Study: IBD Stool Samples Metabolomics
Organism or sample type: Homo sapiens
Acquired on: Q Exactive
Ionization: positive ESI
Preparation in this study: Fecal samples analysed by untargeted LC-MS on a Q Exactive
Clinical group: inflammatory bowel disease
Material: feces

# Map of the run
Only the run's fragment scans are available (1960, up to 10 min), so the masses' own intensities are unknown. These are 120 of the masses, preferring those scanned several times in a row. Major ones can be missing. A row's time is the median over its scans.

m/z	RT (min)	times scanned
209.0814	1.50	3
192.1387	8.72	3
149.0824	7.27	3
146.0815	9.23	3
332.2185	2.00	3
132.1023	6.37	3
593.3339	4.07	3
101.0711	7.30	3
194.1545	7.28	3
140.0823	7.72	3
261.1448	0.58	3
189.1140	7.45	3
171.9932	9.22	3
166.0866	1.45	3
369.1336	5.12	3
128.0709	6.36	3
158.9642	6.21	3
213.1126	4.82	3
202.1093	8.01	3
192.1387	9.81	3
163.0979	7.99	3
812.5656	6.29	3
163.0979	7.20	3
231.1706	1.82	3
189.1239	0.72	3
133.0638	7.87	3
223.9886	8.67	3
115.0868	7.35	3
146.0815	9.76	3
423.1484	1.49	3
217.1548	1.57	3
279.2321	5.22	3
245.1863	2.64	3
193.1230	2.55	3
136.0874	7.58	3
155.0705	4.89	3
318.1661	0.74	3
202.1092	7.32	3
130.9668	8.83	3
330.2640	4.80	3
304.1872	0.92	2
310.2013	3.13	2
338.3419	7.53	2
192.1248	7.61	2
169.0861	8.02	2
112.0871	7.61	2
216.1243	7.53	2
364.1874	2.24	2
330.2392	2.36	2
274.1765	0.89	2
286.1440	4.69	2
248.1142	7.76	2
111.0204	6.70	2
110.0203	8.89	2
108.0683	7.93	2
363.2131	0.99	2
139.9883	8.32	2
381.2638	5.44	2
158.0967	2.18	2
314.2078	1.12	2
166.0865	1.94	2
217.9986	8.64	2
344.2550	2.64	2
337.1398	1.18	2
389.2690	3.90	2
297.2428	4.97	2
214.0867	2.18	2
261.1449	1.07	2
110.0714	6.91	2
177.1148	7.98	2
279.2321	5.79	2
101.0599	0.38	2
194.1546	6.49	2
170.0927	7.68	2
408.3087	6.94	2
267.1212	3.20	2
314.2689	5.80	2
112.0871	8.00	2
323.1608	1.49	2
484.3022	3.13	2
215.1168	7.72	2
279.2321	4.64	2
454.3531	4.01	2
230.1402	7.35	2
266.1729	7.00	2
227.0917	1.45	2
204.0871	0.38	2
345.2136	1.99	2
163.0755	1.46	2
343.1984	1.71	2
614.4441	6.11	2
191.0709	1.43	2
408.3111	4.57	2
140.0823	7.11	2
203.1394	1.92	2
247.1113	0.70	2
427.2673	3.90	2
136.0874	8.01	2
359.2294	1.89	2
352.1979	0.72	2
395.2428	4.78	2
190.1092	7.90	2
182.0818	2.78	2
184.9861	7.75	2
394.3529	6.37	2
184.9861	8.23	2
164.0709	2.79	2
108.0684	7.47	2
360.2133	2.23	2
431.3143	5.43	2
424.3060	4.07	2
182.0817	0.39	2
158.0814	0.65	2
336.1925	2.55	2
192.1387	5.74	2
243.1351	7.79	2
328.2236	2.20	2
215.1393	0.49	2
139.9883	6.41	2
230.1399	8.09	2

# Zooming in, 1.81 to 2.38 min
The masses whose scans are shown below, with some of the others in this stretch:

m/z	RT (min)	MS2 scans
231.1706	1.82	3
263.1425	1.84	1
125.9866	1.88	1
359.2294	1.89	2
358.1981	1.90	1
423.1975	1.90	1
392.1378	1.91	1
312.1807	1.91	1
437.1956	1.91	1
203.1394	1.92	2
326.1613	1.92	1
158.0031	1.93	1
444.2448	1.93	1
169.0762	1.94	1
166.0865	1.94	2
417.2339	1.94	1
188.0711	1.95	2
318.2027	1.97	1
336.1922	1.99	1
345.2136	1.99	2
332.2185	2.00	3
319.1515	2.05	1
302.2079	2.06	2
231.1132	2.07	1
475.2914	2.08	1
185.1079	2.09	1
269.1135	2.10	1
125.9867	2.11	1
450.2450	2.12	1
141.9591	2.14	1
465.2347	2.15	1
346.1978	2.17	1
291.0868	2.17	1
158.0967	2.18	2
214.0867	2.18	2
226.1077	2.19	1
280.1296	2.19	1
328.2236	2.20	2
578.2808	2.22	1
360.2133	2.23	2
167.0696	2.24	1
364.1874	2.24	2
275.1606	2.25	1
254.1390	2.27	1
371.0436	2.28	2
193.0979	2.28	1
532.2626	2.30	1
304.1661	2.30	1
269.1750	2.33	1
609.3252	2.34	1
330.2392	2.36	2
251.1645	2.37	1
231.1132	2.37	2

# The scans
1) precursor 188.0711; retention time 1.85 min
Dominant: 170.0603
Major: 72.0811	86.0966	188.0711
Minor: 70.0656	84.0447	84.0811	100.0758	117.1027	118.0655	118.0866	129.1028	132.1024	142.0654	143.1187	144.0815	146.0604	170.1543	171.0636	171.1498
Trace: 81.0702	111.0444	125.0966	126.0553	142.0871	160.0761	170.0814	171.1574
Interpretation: The ion is C11H10NO2+.

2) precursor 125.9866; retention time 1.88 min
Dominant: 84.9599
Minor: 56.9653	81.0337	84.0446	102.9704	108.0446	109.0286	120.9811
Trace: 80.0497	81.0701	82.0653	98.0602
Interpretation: Reads as calcium adduct ion (CaC3H4NO2+). (p = 0.65)

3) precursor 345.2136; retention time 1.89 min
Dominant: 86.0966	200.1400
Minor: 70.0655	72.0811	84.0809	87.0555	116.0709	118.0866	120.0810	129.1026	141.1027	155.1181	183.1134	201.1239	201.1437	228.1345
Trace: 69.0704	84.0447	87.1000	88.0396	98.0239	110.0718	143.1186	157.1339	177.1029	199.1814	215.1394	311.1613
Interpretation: Tentatively Asn-Ile-Val, CCC(C)C(NC(=O)C(N)CC(N)=O)C(=O)NC(C(=O)O)C(C)C or a related isomer (C15H28N4O5, [M+H]+). (p = 0.52).
Fragment ions: 69.0704 = C5H9+ | 70.0655 = C4H8N+ | 72.0811 = C4H10N+ | 84.0809 = C5H10N+ | 86.0966 = C5H12N+ | 87.0555 = C3H7N2O+ | 116.0709 = C5H10NO2+ | 118.0866 = C5H12NO2+ | 120.0810 = C8H10N+ | 129.1026 = C6H13N2O+ | 141.1027 = C7H13N2O+ | 155.1181 = C8H15N2O+ | 177.1029 = C10H13N2O+ | 183.1134 = C9H15N2O2+ | 200.1400 = C9H18N3O2+ | 201.1239 = C9H17N2O3+ | 228.1345 = C10H18N3O3+
Ranked candidates for C15H28N4O5 [M+H]+: 0.29 Asn-Ile-Val, CCC(C)C(NC(=O)C(N)CC(N)=O)C(=O)NC(C(=O)O)C(C)C | 0.07 Asn-Leu-Val, CC(C)CC(NC(=O)C(N)CC(N)=O)C(=O)NC(C(=O)O)C(C)C | 0.64 something else

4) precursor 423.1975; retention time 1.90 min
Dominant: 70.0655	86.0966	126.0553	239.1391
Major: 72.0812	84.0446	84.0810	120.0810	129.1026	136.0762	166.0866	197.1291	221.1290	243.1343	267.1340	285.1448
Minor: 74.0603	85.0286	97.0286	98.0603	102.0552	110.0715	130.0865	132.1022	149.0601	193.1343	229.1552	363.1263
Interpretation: Ion C17H31N2O10+, likely [M+H]+ of C17H30N2O10; structure open. (p = 0.75).
Fragment ions: 70.0655 = C4H8N+ | 72.0812 = C4H10N+ | 74.0603 = C3H8NO+ | 84.0446 = C4H6NO+ | 84.0810 = C5H10N+ | 85.0286 = C4H5O2+ | 86.0966 = C5H12N+ | 97.0286 = C5H5O2+ | 98.0603 = C5H8NO+ | 102.0552 = C4H8NO2+ | 120.0810 = C8H10N+ | 126.0553 = C6H8NO2+ | 129.1026 = C6H13N2O+ | 130.0865 = C6H12NO2+ | 132.1022 = C6H14NO2+ | 136.0762 = C8H10NO+ | 149.0601 = C9H9O2+ | 166.0866 = C9H12NO2+ | 193.1343 = C11H17N2O+ | 197.1291 = C10H17N2O2+ | 221.1290 = C12H17N2O2+ | 229.1552 = C11H21N2O3+ | 239.1391 = C12H19N2O3+ | 243.1343 = C11H19N2O4+ | 285.1448 = C13H21N2O5+

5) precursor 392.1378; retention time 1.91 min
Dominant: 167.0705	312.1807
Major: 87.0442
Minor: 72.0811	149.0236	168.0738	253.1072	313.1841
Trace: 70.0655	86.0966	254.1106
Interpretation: Formula candidates: C16H26NO8S+, score 0.56. Under C16H26NO8S+: assigned product ions: 312.1807 C16H26NO5+, 253.1072 C13H17O5+, 167.0705 C9H11O3+, 149.0236 C8H5O3+, 87.0442 C4H7O2+. Precursor loses SO3 to 312.1807.

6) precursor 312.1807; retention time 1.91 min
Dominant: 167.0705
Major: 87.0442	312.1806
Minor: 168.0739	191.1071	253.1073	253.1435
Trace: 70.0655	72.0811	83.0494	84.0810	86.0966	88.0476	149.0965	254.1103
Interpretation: Ion C16H26NO5+, likely [M]+ of C16H26NO5; structure open. (p = 0.73).
Fragment ions: 87.0442 = C4H7O2+ | 167.0705 = C9H11O3+ | 191.1071 = C12H15O2+ | 253.1073 = C13H17O5+ (C3H9N lost) | 253.1435 = C14H21O4+ (C2H5NO lost) | 312.1806 = C16H26NO5+ precursor

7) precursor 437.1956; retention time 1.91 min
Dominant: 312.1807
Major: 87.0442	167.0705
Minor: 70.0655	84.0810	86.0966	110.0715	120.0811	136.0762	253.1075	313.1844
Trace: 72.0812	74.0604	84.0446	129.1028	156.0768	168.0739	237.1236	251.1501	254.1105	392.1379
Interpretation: Formula candidates: C18H33N2O8S+, score 0.29. Small ions: 136.0762 C8H10NO+, 120.0811 C8H10N+, 110.0715 C5H8N3+, 87.0442 C4H7O2+, 86.0966 C5H12N+, 84.0810 C5H10N+, 70.0655 C4H8N+.

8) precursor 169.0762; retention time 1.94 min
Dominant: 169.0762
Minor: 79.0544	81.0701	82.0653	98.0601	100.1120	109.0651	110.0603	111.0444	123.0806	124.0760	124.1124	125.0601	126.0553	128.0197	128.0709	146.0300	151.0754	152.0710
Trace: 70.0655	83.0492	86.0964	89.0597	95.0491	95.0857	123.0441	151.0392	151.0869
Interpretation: Small ions: 95.0857 C7H11+, 81.0701 C6H9+, 79.0544 C6H7+.

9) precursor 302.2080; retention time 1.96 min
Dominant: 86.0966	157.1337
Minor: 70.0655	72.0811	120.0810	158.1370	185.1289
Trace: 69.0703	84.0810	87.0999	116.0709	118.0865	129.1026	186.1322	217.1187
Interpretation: Tentatively Ala-Ile-Val, CCC(C)C(NC(=O)C(C)N)C(=O)NC(C(=O)O)C(C)C or a related isomer (C14H27N3O4, [M+H]+). (p = 0.57).
Fragment ions: 70.0655 = C4H8N+ | 72.0811 = C4H10N+ | 84.0810 = C5H10N+ | 86.0966 = C5H12N+ | 118.0865 = C5H12NO2+ | 120.0810 = C8H10N+ | 129.1026 = C6H13N2O+ | 157.1337 = C8H17N2O+ | 185.1289 = C9H17N2O2+

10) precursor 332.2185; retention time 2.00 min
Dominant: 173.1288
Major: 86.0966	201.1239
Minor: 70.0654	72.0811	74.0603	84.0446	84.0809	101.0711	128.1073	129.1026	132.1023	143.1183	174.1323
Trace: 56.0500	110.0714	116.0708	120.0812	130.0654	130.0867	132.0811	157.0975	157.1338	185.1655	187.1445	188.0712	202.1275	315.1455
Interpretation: Ion C15H30N3O5+, likely [M+H]+ of C15H29N3O5; structure open. (p = 0.95).
Fragment ions: 70.0654 = C4H8N+ | 72.0811 = C4H10N+ | 74.0603 = C3H8NO+ | 84.0446 = C4H6NO+ | 84.0809 = C5H10N+ | 86.0966 = C5H12N+ | 101.0711 = C4H9N2O+ | 120.0812 = C8H10N+ | 128.1073 = C7H14NO+ | 129.1026 = C6H13N2O+ | 132.1023 = C6H14NO2+ | 143.1183 = C7H15N2O+ | 157.1338 = C8H17N2O+ | 173.1288 = C8H17N2O2+ | 201.1239 = C9H17N2O3+
Ranked candidates for C15H29N3O5 [M+H]+: 0.20 Thr-Val-Leu, CC(C)CC(NC(=O)C(NC(=O)C(N)C(C)O)C(C)C)C(=O)O | 0.14 Thr-Val-Ile, CCC(C)C(NC(=O)C(NC(=O)C(N)C(C)O)C(C)C)C(=O)O | 0.66 something else

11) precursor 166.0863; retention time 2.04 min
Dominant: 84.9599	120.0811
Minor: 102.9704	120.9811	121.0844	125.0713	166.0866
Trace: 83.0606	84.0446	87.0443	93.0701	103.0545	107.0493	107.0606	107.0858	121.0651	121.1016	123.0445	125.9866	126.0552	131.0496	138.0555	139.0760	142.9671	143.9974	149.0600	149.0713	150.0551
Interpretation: The ion is C9H12NO2+. Possibly formed in the source. Some main peaks are unassigned, so the spectrum may be mixed.

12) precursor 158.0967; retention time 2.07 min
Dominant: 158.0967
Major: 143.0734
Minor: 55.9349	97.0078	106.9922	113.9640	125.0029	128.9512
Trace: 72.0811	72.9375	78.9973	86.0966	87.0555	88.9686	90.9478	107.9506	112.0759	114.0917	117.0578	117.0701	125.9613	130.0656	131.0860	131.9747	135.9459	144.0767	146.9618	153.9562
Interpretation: The ion is C11H12N+. Possibly formed in the source.

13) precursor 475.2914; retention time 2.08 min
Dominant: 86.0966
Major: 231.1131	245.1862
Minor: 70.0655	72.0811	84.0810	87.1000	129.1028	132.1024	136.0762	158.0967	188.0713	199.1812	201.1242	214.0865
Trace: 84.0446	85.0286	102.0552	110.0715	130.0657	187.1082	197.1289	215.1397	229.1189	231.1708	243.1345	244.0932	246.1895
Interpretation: Formula candidates: C25H39N4O5+, score 0.13. Small ions: 158.0967 C11H12N+, 136.0762 C8H10NO+, 132.1024 C6H14NO2+, 129.1028 C6H13N2O+, 86.0966 C5H12N+, 84.0810 C5H10N+, 72.0811 C4H10N+, 70.0655 C4H8N+. Possible markers: 86.0966 (leucine or isoleucine immonium), 70.0655 (proline immonium).

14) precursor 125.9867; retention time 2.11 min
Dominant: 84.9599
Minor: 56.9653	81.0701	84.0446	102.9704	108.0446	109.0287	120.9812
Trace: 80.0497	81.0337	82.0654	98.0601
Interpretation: Reads as calcium adduct ion (CaC3H4NO2+). (p = 0.65)

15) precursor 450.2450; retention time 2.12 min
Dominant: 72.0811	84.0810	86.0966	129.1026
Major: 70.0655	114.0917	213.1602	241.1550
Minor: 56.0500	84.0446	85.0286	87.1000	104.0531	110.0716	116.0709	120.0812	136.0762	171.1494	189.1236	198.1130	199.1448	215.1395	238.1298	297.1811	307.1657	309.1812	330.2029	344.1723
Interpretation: Formula candidates: C19H36N3O9+, score 0.28. Small ions: 171.1494 C9H19N2O+, 136.0762 C8H10NO+, 129.1026 C6H13N2O+, 120.0812 C8H10N+, 116.0709 C5H10NO2+, 114.0917 C6H12NO+, 110.0716 C5H8N3+, 86.0966 C5H12N+, 85.0286 C4H5O2+, 84.0810 C5H10N+, 84.0446 C4H6NO+, 72.0811 C4H10N+, 70.0655 C4H8N+, 56.0500 C3H6N+. Possible markers: 110.0716 (histidine immonium), 86.0966 (leucine or isoleucine immonium), 84.0810 (lysine or pipecolate immonium).

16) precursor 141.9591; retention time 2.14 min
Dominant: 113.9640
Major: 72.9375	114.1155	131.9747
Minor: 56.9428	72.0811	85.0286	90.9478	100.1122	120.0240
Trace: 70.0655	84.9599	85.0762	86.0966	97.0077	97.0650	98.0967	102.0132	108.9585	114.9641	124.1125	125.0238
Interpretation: Likely inorganic or metal-containing ion. (p = 0.80)

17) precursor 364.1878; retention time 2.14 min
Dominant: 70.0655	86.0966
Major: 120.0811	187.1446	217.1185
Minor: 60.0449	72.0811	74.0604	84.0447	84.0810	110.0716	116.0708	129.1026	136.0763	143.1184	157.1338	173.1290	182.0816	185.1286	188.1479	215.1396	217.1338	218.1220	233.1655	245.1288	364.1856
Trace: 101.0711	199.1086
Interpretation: Tentatively Thr-Pro-Phe, CC(O)C(N)C(=O)N1CCCC1C(=O)NC(Cc1ccccc1)C(=O)O or a related isomer (C18H25N3O5, [M+H]+). This scan alone may not settle the call. (p = 0.52).
Fragment ions: 60.0449 = C2H6NO+ | 70.0655 = C4H8N+ | 72.0811 = C4H10N+ | 74.0604 = C3H8NO+ | 84.0447 = C4H6NO+ | 84.0810 = C5H10N+ | 86.0966 = C5H12N+ | 101.0711 = C4H9N2O+ | 110.0716 = C5H8N3+ | 116.0708 = C5H10NO2+ | 120.0811 = C8H10N+ | 129.1026 = C6H13N2O+ | 136.0763 = C8H10NO+ | 143.1184 = C7H15N2O+ | 157.1338 = C8H17N2O+ | 173.1290 = C8H17N2O2+ | 182.0816 = C9H12NO3+ | 185.1286 = C9H17N2O2+ | 187.1446 = C9H19N2O2+ | 199.1086 = C9H15N2O3+ | 215.1396 = C10H19N2O3+ | 217.1185 = C9H17N2O4+ | 217.1338 = C13H17N2O+ | 233.1655 = C14H21N2O+ | 245.1288 = C14H17N2O2+ | 364.1856 = C18H26N3O5+ precursor

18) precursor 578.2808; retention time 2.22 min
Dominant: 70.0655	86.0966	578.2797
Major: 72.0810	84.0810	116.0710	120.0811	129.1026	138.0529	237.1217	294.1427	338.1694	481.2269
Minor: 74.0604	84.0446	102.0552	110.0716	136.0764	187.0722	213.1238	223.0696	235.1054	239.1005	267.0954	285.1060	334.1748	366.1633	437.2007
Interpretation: Ion C25H41N5NaO9+, likely [M+Na]+ of C25H41N5O9; structure open. (p = 0.89).
Fragment ions: 70.0655 = C4H8N+ | 72.0810 = C4H10N+ | 74.0604 = C3H8NO+ | 84.0446 = C4H6NO+ | 84.0810 = C5H10N+ | 86.0966 = C5H12N+ | 102.0552 = C4H8NO2+ | 110.0716 = C5H8N3+ | 116.0710 = C5H10NO2+ | 120.0811 = C8H10N+ | 129.1026 = C6H13N2O+ | 136.0764 = C8H10NO+ | 138.0529 = C5H9NNaO2+ | 187.0722 = C7H11N2O4+ | 213.1238 = C10H17N2O3+ | 223.0696 = C8H12N2NaO4+ | 235.1054 = C10H16N2NaO3+ | 237.1217 = C10H18N2NaO3+ | 239.1005 = C9H16N2NaO4+ | 267.0954 = C10H16N2NaO5+ | 285.1060 = C10H18N2NaO6+ | 294.1427 = C12H21N3NaO4+ | 334.1748 = C15H25N3NaO4+ | 338.1694 = C14H25N3NaO5+ | 437.2007 = C18H30N4NaO7+ | 481.2269 = C20H34N4NaO8+ (C5H7NO lost) | 578.2797 = C25H41N5NaO9+ precursor

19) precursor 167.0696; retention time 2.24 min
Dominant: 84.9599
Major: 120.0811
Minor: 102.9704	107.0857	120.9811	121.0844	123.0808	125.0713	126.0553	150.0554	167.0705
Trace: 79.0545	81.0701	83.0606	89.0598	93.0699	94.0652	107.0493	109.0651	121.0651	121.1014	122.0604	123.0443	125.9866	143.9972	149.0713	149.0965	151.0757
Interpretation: Small ions: 126.0553 C6H8NO2+, 125.0713 C6H9N2O+, 123.0808 C8H11O+, 107.0857 C8H11+.

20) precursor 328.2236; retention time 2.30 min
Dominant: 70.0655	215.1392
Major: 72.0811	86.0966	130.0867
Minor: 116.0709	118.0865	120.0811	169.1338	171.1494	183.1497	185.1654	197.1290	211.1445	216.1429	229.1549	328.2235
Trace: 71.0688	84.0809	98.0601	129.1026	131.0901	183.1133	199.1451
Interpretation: Ion C16H30N3O4+, likely [M+H]+ of C16H29N3O4; structure open. (p = 0.99).
Fragment ions: 70.0655 = C4H8N+ | 72.0811 = C4H10N+ | 86.0966 = C5H12N+ | 116.0709 = C5H10NO2+ | 118.0865 = C5H12NO2+ | 120.0811 = C8H10N+ | 130.0867 = C6H12NO2+ | 169.1338 = C9H17N2O+ | 171.1494 = C9H19N2O+ | 183.1497 = C10H19N2O+ | 185.1654 = C10H21N2O+ | 197.1290 = C10H17N2O2+ | 211.1445 = C11H19N2O2+ | 215.1392 = C10H19N2O3+ | 229.1549 = C11H21N2O3+ (C5H9NO lost) | 328.2235 = C16H30N3O4+ precursor
Ranked candidates for C16H29N3O4 [M+H]+: 0.28 Ile-Pro-Val, CCC(C)C(N)C(=O)N1CCCC1C(=O)NC(C(=O)O)C(C)C | 0.10 Leu-Pro-Val, CC(C)CC(N)C(=O)N1CCCC1C(=O)NC(C(=O)O)C(C)C | 0.03 CCC(C)C(NC(=O)C1CCCN1C(=O)C(N)C(C)C)C(=O)O | 0.59 something else

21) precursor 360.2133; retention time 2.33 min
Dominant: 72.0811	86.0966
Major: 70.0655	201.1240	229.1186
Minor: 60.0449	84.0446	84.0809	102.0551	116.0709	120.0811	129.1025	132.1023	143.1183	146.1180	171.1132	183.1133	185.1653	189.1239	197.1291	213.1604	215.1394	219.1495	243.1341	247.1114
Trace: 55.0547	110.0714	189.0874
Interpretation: Ion C16H30N3O6+, likely [M+H]+ of C16H29N3O6; structure open. (p = 0.98).
Fragment ions: 55.0547 = C4H7+ | 60.0449 = C2H6NO+ | 70.0655 = C4H8N+ | 72.0811 = C4H10N+ | 84.0446 = C4H6NO+ | 84.0809 = C5H10N+ | 86.0966 = C5H12N+ | 102.0551 = C4H8NO2+ | 110.0714 = C5H8N3+ | 116.0709 = C5H10NO2+ | 120.0811 = C8H10N+ | 129.1025 = C6H13N2O+ | 132.1023 = C6H14NO2+ | 143.1183 = C7H15N2O+ | 146.1180 = C7H16NO2+ | 171.1132 = C8H15N2O2+ | 183.1133 = C9H15N2O2+ | 185.1653 = C10H21N2O+ | 189.0874 = C7H13N2O4+ | 189.1239 = C8H17N2O3+ | 197.1291 = C10H17N2O2+ | 201.1240 = C9H17N2O3+ | 213.1604 = C11H21N2O2+ | 215.1394 = C10H19N2O3+ | 219.1495 = C13H19N2O+ | 229.1186 = C10H17N2O4+ | 243.1341 = C11H19N2O4+
Ranked candidates for C16H29N3O6 [M+H]+: 0.07 Val-Glu-Ile, CCC(C)C(NC(=O)C(CCC(=O)O)NC(=O)C(N)C(C)C)C(=O)O | 0.03 Glu-Val-Ile, CCC(C)C(NC(=O)C(NC(=O)C(N)CCC(=O)O)C(C)C)C(=O)O | 0.90 something else

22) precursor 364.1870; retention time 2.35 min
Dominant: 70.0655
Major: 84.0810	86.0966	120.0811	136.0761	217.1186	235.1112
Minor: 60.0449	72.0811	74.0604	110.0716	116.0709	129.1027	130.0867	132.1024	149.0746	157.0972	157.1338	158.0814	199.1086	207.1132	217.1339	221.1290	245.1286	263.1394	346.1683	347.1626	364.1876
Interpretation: Tentatively Thr-Phe-Pro, CC(O)C(N)C(=O)NC(Cc1ccccc1)C(=O)N1CCCC1C(=O)O or a related isomer (C18H25N3O5, [M+H]+). (p = 0.51).
Fragment ions: 60.0449 = C2H6NO+ | 70.0655 = C4H8N+ | 72.0811 = C4H10N+ | 74.0604 = C3H8NO+ | 84.0810 = C5H10N+ | 86.0966 = C5H12N+ | 110.0716 = C5H8N3+ | 116.0709 = C5H10NO2+ | 120.0811 = C8H10N+ | 129.1027 = C6H13N2O+ | 130.0867 = C6H12NO2+ | 132.1024 = C6H14NO2+ | 136.0761 = C8H10NO+ | 157.0972 = C7H13N2O2+ | 157.1338 = C8H17N2O+ | 158.0814 = C7H12NO3+ | 199.1086 = C9H15N2O3+ | 207.1132 = C11H15N2O2+ | 217.1186 = C9H17N2O4+ | 217.1339 = C13H17N2O+ | 221.1290 = C12H17N2O2+ | 235.1112 = C15H13N3+• | 245.1286 = C14H17N2O2+ | 263.1394 = C14H19N2O3+ | 364.1876 = C18H26N3O5+ precursor
Ranked candidates for C18H25N3O5 [M+H]+: 0.41 Thr-Phe-Pro, CC(O)C(N)C(=O)NC(Cc1ccccc1)C(=O)N1CCCC1C(=O)O | 0.04 Pro-Thr-Phe, CC(O)C(NC(=O)C1CCCN1)C(=O)NC(Cc1ccccc1)C(=O)O | 0.03 Phe-Thr-Pro, CC(O)C(NC(=O)C(N)Cc1ccccc1)C(=O)N1CCCC1C(=O)O | 0.52 something else

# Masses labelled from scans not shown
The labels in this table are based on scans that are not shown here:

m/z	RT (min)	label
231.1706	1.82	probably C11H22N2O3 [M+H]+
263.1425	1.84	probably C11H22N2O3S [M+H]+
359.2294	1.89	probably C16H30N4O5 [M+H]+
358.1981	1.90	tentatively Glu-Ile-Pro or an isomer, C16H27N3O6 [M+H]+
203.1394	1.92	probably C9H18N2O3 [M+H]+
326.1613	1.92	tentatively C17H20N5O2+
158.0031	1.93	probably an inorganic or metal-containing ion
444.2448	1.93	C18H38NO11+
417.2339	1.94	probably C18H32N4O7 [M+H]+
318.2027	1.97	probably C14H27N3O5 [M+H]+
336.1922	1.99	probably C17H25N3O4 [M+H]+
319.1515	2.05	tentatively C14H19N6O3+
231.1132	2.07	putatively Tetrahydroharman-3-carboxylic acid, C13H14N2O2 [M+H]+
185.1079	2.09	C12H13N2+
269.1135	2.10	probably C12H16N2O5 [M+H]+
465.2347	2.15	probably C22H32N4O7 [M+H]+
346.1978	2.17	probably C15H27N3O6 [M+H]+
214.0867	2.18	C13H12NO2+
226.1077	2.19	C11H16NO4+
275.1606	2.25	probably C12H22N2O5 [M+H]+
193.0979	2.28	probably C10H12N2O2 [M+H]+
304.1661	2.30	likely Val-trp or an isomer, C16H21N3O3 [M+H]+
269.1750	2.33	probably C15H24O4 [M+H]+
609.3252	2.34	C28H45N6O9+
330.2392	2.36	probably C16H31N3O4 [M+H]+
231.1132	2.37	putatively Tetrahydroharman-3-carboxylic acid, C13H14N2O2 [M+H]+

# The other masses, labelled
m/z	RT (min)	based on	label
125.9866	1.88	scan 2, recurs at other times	probably a calcium adduct ion (perhaps background, or a peak's tail)
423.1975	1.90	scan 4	probably C17H30N2O10 [M+H]+
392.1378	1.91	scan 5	no label
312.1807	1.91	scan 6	probably C16H26NO5 [M]+
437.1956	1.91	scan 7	no label
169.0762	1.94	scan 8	no label
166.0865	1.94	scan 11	probably C9H12NO2+ (the spectrum may be mixed)
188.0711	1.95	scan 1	probably C11H10NO2+
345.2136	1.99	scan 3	tentatively Asn-Ile-Val or an isomer, C15H28N4O5 [M+H]+
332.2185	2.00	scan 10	probably C15H29N3O5 [M+H]+
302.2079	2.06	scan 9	tentatively Ala-Ile-Val or an isomer, C14H27N3O4 [M+H]+
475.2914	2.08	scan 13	no label
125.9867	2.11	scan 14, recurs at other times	probably a calcium adduct ion (perhaps background, or a peak's tail)
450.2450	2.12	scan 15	no label
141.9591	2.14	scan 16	probably an inorganic or metal-containing ion
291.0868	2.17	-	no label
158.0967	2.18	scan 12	probably C11H12N+
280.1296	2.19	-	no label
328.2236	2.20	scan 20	probably C16H29N3O4 [M+H]+
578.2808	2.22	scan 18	probably C25H41N5O9 [M+Na]+
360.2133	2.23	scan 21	probably C16H29N3O6 [M+H]+
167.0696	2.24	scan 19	no label
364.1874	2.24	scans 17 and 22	tentatively Thr-Pro-Phe or an isomer, C18H25N3O5 [M+H]+
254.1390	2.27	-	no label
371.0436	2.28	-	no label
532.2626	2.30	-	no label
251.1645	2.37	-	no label